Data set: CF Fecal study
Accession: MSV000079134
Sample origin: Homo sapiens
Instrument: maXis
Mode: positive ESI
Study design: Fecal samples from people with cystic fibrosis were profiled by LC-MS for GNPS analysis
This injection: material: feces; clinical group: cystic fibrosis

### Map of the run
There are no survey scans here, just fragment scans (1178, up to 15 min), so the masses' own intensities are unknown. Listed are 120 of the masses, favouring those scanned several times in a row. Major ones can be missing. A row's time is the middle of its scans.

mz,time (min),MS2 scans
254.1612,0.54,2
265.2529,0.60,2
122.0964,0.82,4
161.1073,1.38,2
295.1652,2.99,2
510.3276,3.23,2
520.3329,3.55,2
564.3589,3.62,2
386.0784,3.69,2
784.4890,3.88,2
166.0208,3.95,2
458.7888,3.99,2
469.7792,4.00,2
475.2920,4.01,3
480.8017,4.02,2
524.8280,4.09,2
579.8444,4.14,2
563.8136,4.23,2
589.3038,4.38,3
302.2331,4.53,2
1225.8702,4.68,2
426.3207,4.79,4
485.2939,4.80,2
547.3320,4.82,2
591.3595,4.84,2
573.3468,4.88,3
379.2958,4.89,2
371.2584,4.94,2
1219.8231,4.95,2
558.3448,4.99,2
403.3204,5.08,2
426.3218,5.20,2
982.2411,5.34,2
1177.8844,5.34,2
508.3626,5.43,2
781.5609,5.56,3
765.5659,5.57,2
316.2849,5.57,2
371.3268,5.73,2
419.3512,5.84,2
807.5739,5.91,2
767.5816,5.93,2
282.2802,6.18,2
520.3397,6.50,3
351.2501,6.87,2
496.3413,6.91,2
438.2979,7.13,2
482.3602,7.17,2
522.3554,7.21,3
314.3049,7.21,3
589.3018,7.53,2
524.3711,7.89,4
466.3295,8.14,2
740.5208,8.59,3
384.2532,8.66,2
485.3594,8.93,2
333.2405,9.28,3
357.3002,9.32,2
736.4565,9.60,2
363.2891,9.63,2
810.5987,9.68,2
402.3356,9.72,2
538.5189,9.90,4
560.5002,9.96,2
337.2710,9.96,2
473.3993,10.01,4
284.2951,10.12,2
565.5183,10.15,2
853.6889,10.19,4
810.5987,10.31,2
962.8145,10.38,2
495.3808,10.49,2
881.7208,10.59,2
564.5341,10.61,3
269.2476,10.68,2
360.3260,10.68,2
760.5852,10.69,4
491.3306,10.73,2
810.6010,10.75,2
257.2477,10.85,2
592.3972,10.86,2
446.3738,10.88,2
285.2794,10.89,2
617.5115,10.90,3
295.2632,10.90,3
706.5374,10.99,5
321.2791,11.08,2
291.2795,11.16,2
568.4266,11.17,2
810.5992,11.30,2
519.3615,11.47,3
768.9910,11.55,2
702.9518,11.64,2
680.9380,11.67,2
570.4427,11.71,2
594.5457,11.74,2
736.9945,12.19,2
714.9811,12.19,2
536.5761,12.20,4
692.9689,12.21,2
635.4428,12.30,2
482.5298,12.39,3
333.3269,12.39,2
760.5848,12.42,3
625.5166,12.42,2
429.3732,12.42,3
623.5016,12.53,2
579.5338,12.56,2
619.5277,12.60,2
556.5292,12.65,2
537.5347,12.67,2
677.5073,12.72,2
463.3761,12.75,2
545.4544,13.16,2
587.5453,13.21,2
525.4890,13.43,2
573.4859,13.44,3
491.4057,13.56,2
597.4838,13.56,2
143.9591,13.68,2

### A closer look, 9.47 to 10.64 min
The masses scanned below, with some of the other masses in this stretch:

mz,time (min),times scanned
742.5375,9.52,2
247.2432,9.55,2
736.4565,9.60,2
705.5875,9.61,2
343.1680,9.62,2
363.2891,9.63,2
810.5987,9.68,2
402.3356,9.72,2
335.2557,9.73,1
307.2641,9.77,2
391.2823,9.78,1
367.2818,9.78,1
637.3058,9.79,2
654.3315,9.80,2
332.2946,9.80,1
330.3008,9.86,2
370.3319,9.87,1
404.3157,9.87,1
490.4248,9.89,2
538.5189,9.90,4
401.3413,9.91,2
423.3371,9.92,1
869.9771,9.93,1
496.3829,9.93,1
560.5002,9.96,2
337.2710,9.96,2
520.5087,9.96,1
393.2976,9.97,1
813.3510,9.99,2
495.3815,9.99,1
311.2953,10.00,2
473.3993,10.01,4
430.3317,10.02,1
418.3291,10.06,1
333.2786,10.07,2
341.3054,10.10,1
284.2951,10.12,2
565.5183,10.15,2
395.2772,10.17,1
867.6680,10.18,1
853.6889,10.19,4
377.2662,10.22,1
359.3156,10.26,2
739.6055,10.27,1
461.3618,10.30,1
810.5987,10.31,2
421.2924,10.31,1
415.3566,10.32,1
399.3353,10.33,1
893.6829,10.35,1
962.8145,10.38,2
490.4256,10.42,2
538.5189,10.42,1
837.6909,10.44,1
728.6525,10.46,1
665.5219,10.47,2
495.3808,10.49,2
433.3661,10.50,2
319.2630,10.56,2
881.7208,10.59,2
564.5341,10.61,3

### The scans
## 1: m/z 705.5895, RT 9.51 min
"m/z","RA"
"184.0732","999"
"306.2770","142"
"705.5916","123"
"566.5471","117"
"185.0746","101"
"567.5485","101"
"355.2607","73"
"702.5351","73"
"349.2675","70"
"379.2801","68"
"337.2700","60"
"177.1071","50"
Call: sphingomyelin; SM 34:0;O2; C39H81N2O6P; [M+H]+. Sum composition; the individual chains are not resolved.
Peak assignments: 184.0732 C5H15NO4P+; 306.2770 C20H36NO+; 566.5471 C36H72NO3+; 567.5485 C35H71N2O3+; 705.5916 C39H82N2O6P+ (precursor)

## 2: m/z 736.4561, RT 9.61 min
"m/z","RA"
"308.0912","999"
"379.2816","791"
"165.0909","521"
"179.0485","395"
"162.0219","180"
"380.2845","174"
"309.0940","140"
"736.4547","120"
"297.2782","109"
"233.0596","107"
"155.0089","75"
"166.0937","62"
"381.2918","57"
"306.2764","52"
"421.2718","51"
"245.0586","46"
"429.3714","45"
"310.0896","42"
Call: C39H66N3O8S+; most likely C39H65N3O8S as [M+H]+. No structure assigned. Confidence 0.86.
Peak assignments: 155.0089 C5H3N2O4+; 162.0219 C5H8NO3S+; 165.0909 C10H13O2+; 297.2782 C19H37O2+; 306.2764 C15H36N3O3+; 310.0896 C18H16NO2S+; 429.3714 C29H49O2+; 736.4547 C39H66N3O8S+ (precursor)

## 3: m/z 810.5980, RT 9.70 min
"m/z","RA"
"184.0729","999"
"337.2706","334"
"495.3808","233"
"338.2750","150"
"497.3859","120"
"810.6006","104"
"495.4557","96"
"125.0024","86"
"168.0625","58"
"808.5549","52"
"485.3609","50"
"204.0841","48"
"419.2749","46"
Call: phosphatidylcholine; PC 38:4; C46H84NO8P; [M+H]+. Sum composition; the individual chains are not resolved.
Peak assignments: 184.0729 C5H15NO4P+; 419.2749 C32H35+; 495.3808 C26H56O6P+; 495.4557 C35H59O+; 810.6006 C46H85NO8P+ (precursor)

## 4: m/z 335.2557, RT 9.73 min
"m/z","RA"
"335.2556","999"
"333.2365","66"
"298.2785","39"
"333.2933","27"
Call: Best ion formula, uncertain: C19H36NaO3+. This ion alone may not settle the call.

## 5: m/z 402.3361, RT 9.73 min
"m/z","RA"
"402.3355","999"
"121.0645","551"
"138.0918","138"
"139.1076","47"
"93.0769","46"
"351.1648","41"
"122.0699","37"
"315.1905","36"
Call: Tentatively the lipid FA 18:1 amide of tyramine (C26H43NO2, [M+H]+). Confidence 0.56.
Peak assignments: 121.0645 C8H9O+; 138.0918 C8H12NO+; 402.3355 C26H44NO2+ (precursor)

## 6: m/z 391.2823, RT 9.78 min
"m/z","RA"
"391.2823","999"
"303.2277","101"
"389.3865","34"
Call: Best ion formula, uncertain: C22H40NaO4+. A better scan would help confirm this. Confidence 0.70.
Peak assignments: 303.2277 C18H32NaO2+; 391.2823 C22H40NaO4+ (precursor)

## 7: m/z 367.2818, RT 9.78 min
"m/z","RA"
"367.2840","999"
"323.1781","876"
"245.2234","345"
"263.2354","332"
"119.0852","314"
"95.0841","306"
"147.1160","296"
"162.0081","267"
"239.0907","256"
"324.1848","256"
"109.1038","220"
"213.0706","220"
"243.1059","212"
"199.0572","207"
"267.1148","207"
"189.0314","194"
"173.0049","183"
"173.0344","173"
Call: Best ion formula, uncertain: C20H40NaO4+. This ion alone may not settle the call.

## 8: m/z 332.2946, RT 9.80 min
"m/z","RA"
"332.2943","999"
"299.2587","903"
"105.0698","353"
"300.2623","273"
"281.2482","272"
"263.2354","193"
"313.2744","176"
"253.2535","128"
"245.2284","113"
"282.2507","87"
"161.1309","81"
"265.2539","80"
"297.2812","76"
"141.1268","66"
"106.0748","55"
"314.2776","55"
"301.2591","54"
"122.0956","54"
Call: By mass alone: 122.0956 C8H12N+, 105.0698 C8H9+.

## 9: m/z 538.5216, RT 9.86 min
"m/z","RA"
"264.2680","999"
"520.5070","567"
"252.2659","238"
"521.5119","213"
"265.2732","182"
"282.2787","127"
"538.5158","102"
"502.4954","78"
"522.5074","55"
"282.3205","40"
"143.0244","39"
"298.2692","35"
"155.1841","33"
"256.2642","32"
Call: Lipid: Cer 18:1;O2/16:0 (C34H67NO3, [M+H]+). Double-bond positions are not determined.
Peak assignments: 264.2680 C18H34N+; 282.2787 C18H36NO+; 502.4954 C34H64NO+; 520.5070 C34H66NO2+; 538.5158 C34H68NO3+ (precursor)

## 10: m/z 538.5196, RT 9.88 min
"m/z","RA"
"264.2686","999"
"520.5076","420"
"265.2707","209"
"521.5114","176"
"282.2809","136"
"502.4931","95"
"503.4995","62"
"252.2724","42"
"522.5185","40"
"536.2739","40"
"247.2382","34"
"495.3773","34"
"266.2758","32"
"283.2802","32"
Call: Lipid: Cer 18:1;O2/16:0 (C34H67NO3, [M+H]+). Double-bond positions are not determined.
Peak assignments: 264.2686 C18H34N+; 520.5076 C34H66NO2+

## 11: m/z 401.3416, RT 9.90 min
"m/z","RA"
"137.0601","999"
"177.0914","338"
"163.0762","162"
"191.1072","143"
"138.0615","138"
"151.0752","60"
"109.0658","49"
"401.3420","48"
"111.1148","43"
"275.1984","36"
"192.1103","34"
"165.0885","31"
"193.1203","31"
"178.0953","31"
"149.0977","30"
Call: C27H45O2+; most likely C27H44O2 as [M+H]+. No structure assigned. Confidence 0.78. Likely class: Prenol lipids. A better scan would help confirm this.
Peak assignments: 137.0601 C8H9O2+; 151.0752 C9H11O2+; 163.0762 C10H11O2+; 177.0914 C11H13O2+; 191.1072 C12H15O2+; 401.3420 C27H45O2+ (precursor)

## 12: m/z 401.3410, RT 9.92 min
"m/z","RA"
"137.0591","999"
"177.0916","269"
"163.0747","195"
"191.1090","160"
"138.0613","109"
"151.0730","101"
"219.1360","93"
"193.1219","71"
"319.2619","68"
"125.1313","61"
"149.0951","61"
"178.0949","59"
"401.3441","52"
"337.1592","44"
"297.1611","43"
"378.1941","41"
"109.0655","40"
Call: Composition C27H45O2+; not identified further. Confidence 0.99. Likely class: Prenol lipids.
Peak assignments: 137.0591 C8H9O2+; 149.0951 C10H13O+; 163.0747 C10H11O2+; 177.0916 C11H13O2+; 193.1219 C12H17O2+; 319.2619 C21H35O2+; 401.3441 C27H45O2+ (precursor)

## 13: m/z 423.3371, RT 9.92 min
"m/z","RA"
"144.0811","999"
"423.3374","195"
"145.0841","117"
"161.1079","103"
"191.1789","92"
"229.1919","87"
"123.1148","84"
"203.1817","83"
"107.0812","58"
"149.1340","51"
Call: By mass alone: 144.0811 C10H10N+, 107.0812 C3H11N2O2+.

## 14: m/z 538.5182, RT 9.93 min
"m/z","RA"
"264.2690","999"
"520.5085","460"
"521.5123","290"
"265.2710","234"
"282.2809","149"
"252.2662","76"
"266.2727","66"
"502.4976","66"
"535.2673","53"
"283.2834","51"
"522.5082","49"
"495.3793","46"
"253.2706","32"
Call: ceramide; Cer 18:1;O2/16:0; C34H67NO3; [M+H]+. Double-bond positions are not determined.
Peak assignments: 264.2690 C18H34N+; 502.4976 C34H64NO+; 520.5085 C34H66NO2+

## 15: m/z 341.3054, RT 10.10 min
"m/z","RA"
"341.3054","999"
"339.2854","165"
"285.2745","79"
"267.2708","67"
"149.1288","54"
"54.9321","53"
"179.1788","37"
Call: Best ion formula, uncertain: C21H41O3+.

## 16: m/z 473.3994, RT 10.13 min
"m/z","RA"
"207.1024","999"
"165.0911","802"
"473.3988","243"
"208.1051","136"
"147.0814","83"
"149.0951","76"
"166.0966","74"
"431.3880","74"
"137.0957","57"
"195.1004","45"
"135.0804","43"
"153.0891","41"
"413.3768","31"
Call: Tentative: alpha-TOCHOPHERYL ACETATE (C31H52O3, [M+H]+), C(CC(C)CCCC(C)C)CC(C)CCCC1(C)CCc2c(C)c(OC(C)=O)c(C)c(C)c2O1, or a close isomer. Branching and double-bond position are not determined by this spectrum.
Peak assignments: 135.0804 C9H11O+; 137.0957 C9H13O+; 149.0951 C10H13O+; 165.0911 C10H13O2+; 207.1024 C12H15O3+; 431.3880 C29H51O2+; 473.3988 C31H53O3+ (precursor)

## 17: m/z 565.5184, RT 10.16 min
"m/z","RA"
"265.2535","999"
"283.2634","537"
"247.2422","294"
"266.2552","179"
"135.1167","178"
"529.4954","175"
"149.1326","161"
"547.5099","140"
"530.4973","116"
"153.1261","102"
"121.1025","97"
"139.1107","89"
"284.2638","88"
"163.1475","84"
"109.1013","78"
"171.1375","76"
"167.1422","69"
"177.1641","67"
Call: Composition C36H69O4+; not identified further. Confidence 1.00. Likely class: Fatty Acyls.
Peak assignments: 109.1013 C8H13+; 135.1167 C10H15+; 139.1107 C9H15O+; 149.1326 C11H17+; 163.1475 C12H19+; 167.1422 C11H19O+; 171.1375 C10H19O2+; 177.1641 C13H21+; 247.2422 C18H31+; 265.2535 C18H33O+; 283.2634 C18H35O2+; 529.4954 C36H65O2+; 547.5099 C36H67O3+

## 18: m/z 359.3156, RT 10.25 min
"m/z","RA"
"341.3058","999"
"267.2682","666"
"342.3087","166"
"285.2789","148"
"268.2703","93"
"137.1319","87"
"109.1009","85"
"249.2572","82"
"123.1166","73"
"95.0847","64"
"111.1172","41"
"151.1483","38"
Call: Probably MG 18:0, C21H42O4, as [M+H]+. Confidence 0.75.
Peak assignments: 95.0847 C7H11+; 109.1009 C8H13+; 111.1172 C8H15+; 123.1166 C9H15+; 137.1319 C10H17+; 249.2572 C18H33+; 267.2682 C18H35O+; 285.2789 C18H37O2+; 341.3058 C21H41O3+

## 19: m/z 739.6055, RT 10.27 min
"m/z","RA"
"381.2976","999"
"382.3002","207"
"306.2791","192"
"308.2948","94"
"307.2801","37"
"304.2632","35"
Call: Appears at about the same time as scan 18, and together they fit one molecule, C21H42O4, as [M+H]+ there and [2M+Na]+ here. So this ion is probably C42H84NaO8+.

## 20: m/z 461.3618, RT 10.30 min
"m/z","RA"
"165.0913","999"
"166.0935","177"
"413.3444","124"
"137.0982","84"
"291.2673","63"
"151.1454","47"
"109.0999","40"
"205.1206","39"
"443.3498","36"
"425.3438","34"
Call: C29H49O4+; most likely C29H48O4 as [M+H]+. No structure assigned. A better scan would help confirm this. Confidence 0.76.
Structure candidates for C29H48O4 [M+H]+, most likely first: 13'-carboxy-alpha-tocopherol, Cc1c(C)c2c(c(C)c1O)CCC(C)(CCCC(C)CCCC(C)CCCC(C)C(=O)O)O2 0.33; something else 0.67
Peak assignments: 165.0913 C10H13O2+; 291.2673 C20H35O+

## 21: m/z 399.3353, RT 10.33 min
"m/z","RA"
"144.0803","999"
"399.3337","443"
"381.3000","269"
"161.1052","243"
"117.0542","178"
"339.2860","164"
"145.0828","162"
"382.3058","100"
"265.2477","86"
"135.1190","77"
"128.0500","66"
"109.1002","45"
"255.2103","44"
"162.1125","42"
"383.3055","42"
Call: Ranked ion formulas (unconfirmed): C26H43N2O+, score 0.55; C21H43N4O3+, score 0.43. If right, neutral C26H42N2O, [M+H]+. If C26H43N2O+: fragments: 255.2103 C19H27+, 144.0803 C10H10N+, 128.0500 C9H6N+, 109.1002 C8H13+. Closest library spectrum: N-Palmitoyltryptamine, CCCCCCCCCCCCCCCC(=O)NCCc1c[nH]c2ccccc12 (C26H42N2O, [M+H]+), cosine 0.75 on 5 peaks; too weak to name it.

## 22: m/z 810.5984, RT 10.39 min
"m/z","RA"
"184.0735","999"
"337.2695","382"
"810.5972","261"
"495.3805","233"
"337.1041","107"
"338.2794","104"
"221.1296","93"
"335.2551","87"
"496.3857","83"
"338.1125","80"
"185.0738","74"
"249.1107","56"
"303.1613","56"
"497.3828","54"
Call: Level 3: PC 38:4 | C46H84NO8P | [M+H]+.
Peak assignments: 184.0735 C5H15NO4P+; 221.1296 C10H22O3P+; 249.1107 C14H17O4+; 337.1041 C13H22O8P+; 495.3805 C26H56O6P+; 810.5972 C46H85NO8P+ (precursor)

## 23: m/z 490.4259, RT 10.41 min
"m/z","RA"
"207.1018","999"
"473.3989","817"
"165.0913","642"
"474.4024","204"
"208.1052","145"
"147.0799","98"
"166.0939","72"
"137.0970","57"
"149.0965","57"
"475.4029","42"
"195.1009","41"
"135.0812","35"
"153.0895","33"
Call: Composition C31H56NO3+; not identified further. Confidence 1.00. Likely class: Prenol lipids.
Peak assignments: 137.0970 C9H13O+; 147.0799 C10H11O+; 149.0965 C10H13O+; 165.0913 C10H13O2+; 195.1009 C11H15O3+; 207.1018 C12H15O3+; 473.3989 C31H53O3+

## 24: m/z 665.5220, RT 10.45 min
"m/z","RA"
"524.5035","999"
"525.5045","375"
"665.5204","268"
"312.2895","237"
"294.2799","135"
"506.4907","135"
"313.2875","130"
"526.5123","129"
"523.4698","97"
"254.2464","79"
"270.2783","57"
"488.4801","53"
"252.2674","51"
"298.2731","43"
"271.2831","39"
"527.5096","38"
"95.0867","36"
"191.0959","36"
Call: C35H74N2O7P+; most likely C35H73N2O7P as [M+H]+. No structure assigned. Confidence 0.96. Likely class: Organic phosphoric acids and derivatives.
Peak assignments: 252.2674 C17H34N+; 254.2464 C16H32NO+; 270.2783 C17H36NO+; 294.2799 C19H36NO+; 298.2731 C18H36NO2+; 312.2895 C19H38NO2+; 313.2875 C23H37+; 488.4801 C33H62NO+; 506.4907 C33H64NO2+; 523.4698 C33H63O4+; 524.5035 C33H66NO3+; 665.5204 C35H74N2O7P+ (precursor)

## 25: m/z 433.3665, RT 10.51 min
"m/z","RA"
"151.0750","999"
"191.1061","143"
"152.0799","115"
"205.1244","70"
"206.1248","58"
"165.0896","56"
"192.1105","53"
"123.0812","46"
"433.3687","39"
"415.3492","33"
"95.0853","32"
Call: C28H49O3+; most likely C28H48O3 as [M+H]+. No structure assigned. Confidence 0.95. Likely class: Prenol lipids.
Peak assignments: 123.0812 C8H11O+; 151.0750 C9H11O2+; 191.1061 C12H15O2+; 433.3687 C28H49O3+ (precursor)

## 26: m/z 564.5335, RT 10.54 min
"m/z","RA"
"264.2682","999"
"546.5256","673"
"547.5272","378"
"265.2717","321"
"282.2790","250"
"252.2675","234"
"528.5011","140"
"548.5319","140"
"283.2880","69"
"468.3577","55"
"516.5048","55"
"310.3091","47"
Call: The fragments point to ceramide: Cer 18:1;O2/18:1, C36H69NO3, [M+H]+.
Peak assignments: 252.2675 C17H34N+; 264.2682 C18H34N+; 282.2790 C18H36NO+; 310.3091 C20H40NO+; 546.5256 C36H68NO2+

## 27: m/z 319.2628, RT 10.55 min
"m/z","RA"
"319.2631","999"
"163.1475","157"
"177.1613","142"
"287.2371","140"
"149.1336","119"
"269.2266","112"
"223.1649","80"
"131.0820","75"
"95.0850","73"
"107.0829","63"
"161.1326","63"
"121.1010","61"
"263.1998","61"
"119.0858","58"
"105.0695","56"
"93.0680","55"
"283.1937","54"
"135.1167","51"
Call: Composition C21H35O2+; not identified further. Confidence 0.99.
Structure candidates for C21H34O2 [M+H]+, most likely first: C=C1CCC2(C)C(C)CCCC2(C)C1CCC(C)=CC(=O)OC 0.11; C=C1CCC2C(C)(C)CCCC2(C)C1CCC=C(C)C(=O)OC 0.03; something else 0.86
Peak assignments: 95.0850 C7H11+; 105.0695 C8H9+; 119.0858 C9H11+; 121.1010 C9H13+; 135.1167 C10H15+; 161.1326 C12H17+; 163.1475 C12H19+; 263.1998 C17H27O2+; 269.2266 C20H29+; 287.2371 C20H31O+; 319.2631 C21H35O2+ (precursor)

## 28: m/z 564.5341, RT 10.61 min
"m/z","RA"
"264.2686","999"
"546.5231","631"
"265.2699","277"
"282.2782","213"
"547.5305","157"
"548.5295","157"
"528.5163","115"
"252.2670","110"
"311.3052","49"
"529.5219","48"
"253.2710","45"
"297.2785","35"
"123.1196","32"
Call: Level 3: Cer 18:1;O2/18:1 | C36H69NO3 | [M+H]+. Double-bond positions are not determined.
Peak assignments: 252.2670 C17H34N+; 264.2686 C18H34N+; 282.2782 C18H36NO+; 528.5163 C36H66NO+; 546.5231 C36H68NO2+

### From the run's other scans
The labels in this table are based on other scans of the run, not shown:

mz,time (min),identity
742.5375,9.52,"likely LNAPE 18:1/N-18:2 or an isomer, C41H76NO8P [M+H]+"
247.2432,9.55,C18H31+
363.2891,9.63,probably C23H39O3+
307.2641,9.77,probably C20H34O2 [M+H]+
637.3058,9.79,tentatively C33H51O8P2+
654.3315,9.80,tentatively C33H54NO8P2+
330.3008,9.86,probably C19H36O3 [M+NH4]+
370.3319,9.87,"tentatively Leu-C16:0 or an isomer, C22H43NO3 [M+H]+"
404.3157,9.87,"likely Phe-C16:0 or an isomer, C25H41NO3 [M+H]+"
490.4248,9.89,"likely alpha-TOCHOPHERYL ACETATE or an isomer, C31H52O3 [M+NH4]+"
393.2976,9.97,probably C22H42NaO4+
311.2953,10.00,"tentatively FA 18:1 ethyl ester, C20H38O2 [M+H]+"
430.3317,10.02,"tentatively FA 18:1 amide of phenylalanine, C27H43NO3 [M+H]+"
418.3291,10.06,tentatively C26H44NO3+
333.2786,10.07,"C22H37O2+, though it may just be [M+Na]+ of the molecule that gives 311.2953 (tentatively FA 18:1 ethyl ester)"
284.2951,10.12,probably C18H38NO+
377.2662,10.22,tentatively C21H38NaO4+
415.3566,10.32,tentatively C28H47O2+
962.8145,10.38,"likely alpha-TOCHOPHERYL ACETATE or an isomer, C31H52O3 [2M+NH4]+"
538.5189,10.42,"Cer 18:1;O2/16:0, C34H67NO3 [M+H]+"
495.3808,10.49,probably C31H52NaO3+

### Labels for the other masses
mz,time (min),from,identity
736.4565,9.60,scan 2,probably C39H65N3O8S [M+H]+
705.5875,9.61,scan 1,"SM 34:0;O2, C39H81N2O6P [M+H]+"
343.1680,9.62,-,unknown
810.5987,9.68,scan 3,"PC 38:4, C46H84NO8P [M+H]+"
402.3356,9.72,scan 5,"tentatively FA 18:1 amide of tyramine, C26H43NO2 [M+H]+"
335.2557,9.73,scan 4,tentatively C19H36NaO3+
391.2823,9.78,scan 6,tentatively C22H40NaO4+
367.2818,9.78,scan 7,tentatively C20H40NaO4+
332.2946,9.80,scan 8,unknown
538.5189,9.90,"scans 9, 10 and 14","Cer 18:1;O2/16:0, C34H67NO3 [M+H]+"
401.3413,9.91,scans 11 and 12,probably C27H44O2 [M+H]+
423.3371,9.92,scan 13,unknown
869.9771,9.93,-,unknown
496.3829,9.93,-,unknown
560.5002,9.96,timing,probably [M+Na]+ of the molecule that gives 538.5189 (Cer 18:1;O2/16:0)
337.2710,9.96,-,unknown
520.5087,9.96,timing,probably [M+H-H2O]+ of the molecule that gives 538.5189 (Cer 18:1;O2/16:0)
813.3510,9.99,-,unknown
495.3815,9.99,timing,probably [M+Na]+ of the molecule that gives 473.3993 (tentatively alpha-TOCHOPHERYL ACETATE or an isomer)
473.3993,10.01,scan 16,"tentatively alpha-TOCHOPHERYL ACETATE or an isomer, C31H52O3 [M+H]+"
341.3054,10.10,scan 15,tentatively C21H41O3+
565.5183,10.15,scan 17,C36H69O4+
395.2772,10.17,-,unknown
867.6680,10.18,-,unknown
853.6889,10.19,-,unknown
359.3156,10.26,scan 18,"likely MG 18:0, C21H42O4 [M+H]+"
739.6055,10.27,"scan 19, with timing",probably [2M+Na]+ of the molecule that gives 359.3156 (likely MG 18:0)
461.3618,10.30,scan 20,probably C29H48O4 [M+H]+
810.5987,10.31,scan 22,"PC 38:4, C46H84NO8P [M+H]+"
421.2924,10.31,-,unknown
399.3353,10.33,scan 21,unknown
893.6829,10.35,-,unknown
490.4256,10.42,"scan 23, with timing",probably [M+NH4]+ of the molecule that gives 962.8145 (likely alpha-TOCHOPHERYL ACETATE or an isomer)
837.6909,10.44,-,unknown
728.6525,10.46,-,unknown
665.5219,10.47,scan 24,probably C35H73N2O7P [M+H]+
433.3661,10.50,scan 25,probably C28H48O3 [M+H]+
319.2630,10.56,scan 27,C21H35O2+
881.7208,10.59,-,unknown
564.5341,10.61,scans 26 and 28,"Cer 18:1;O2/18:1, C36H69NO3 [M+H]+"

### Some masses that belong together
- At 9.90 min, 3 masses probably come from one molecule, Cer 18:1;O2/16:0 (C34H67NO3): 538.5189 [M+H]+, 560.5002 [M+Na]+ and 520.5087 [M+H-H2O]+.
- At 10.01 min, 2 masses probably come from one molecule, tentatively alpha-TOCHOPHERYL ACETATE or an isomer (C31H52O3): 473.3993 [M+H]+ and 495.3815 [M+Na]+.
- At 10.26 min, 2 masses probably come from one molecule, likely MG 18:0 (C21H42O4): 359.3156 [M+H]+ and 739.6055 [2M+Na]+.
- At 10.38 min, 2 masses probably come from one molecule, likely alpha-TOCHOPHERYL ACETATE or an isomer (C31H52O3): 962.8145 [2M+NH4]+ and 490.4256 [M+NH4]+.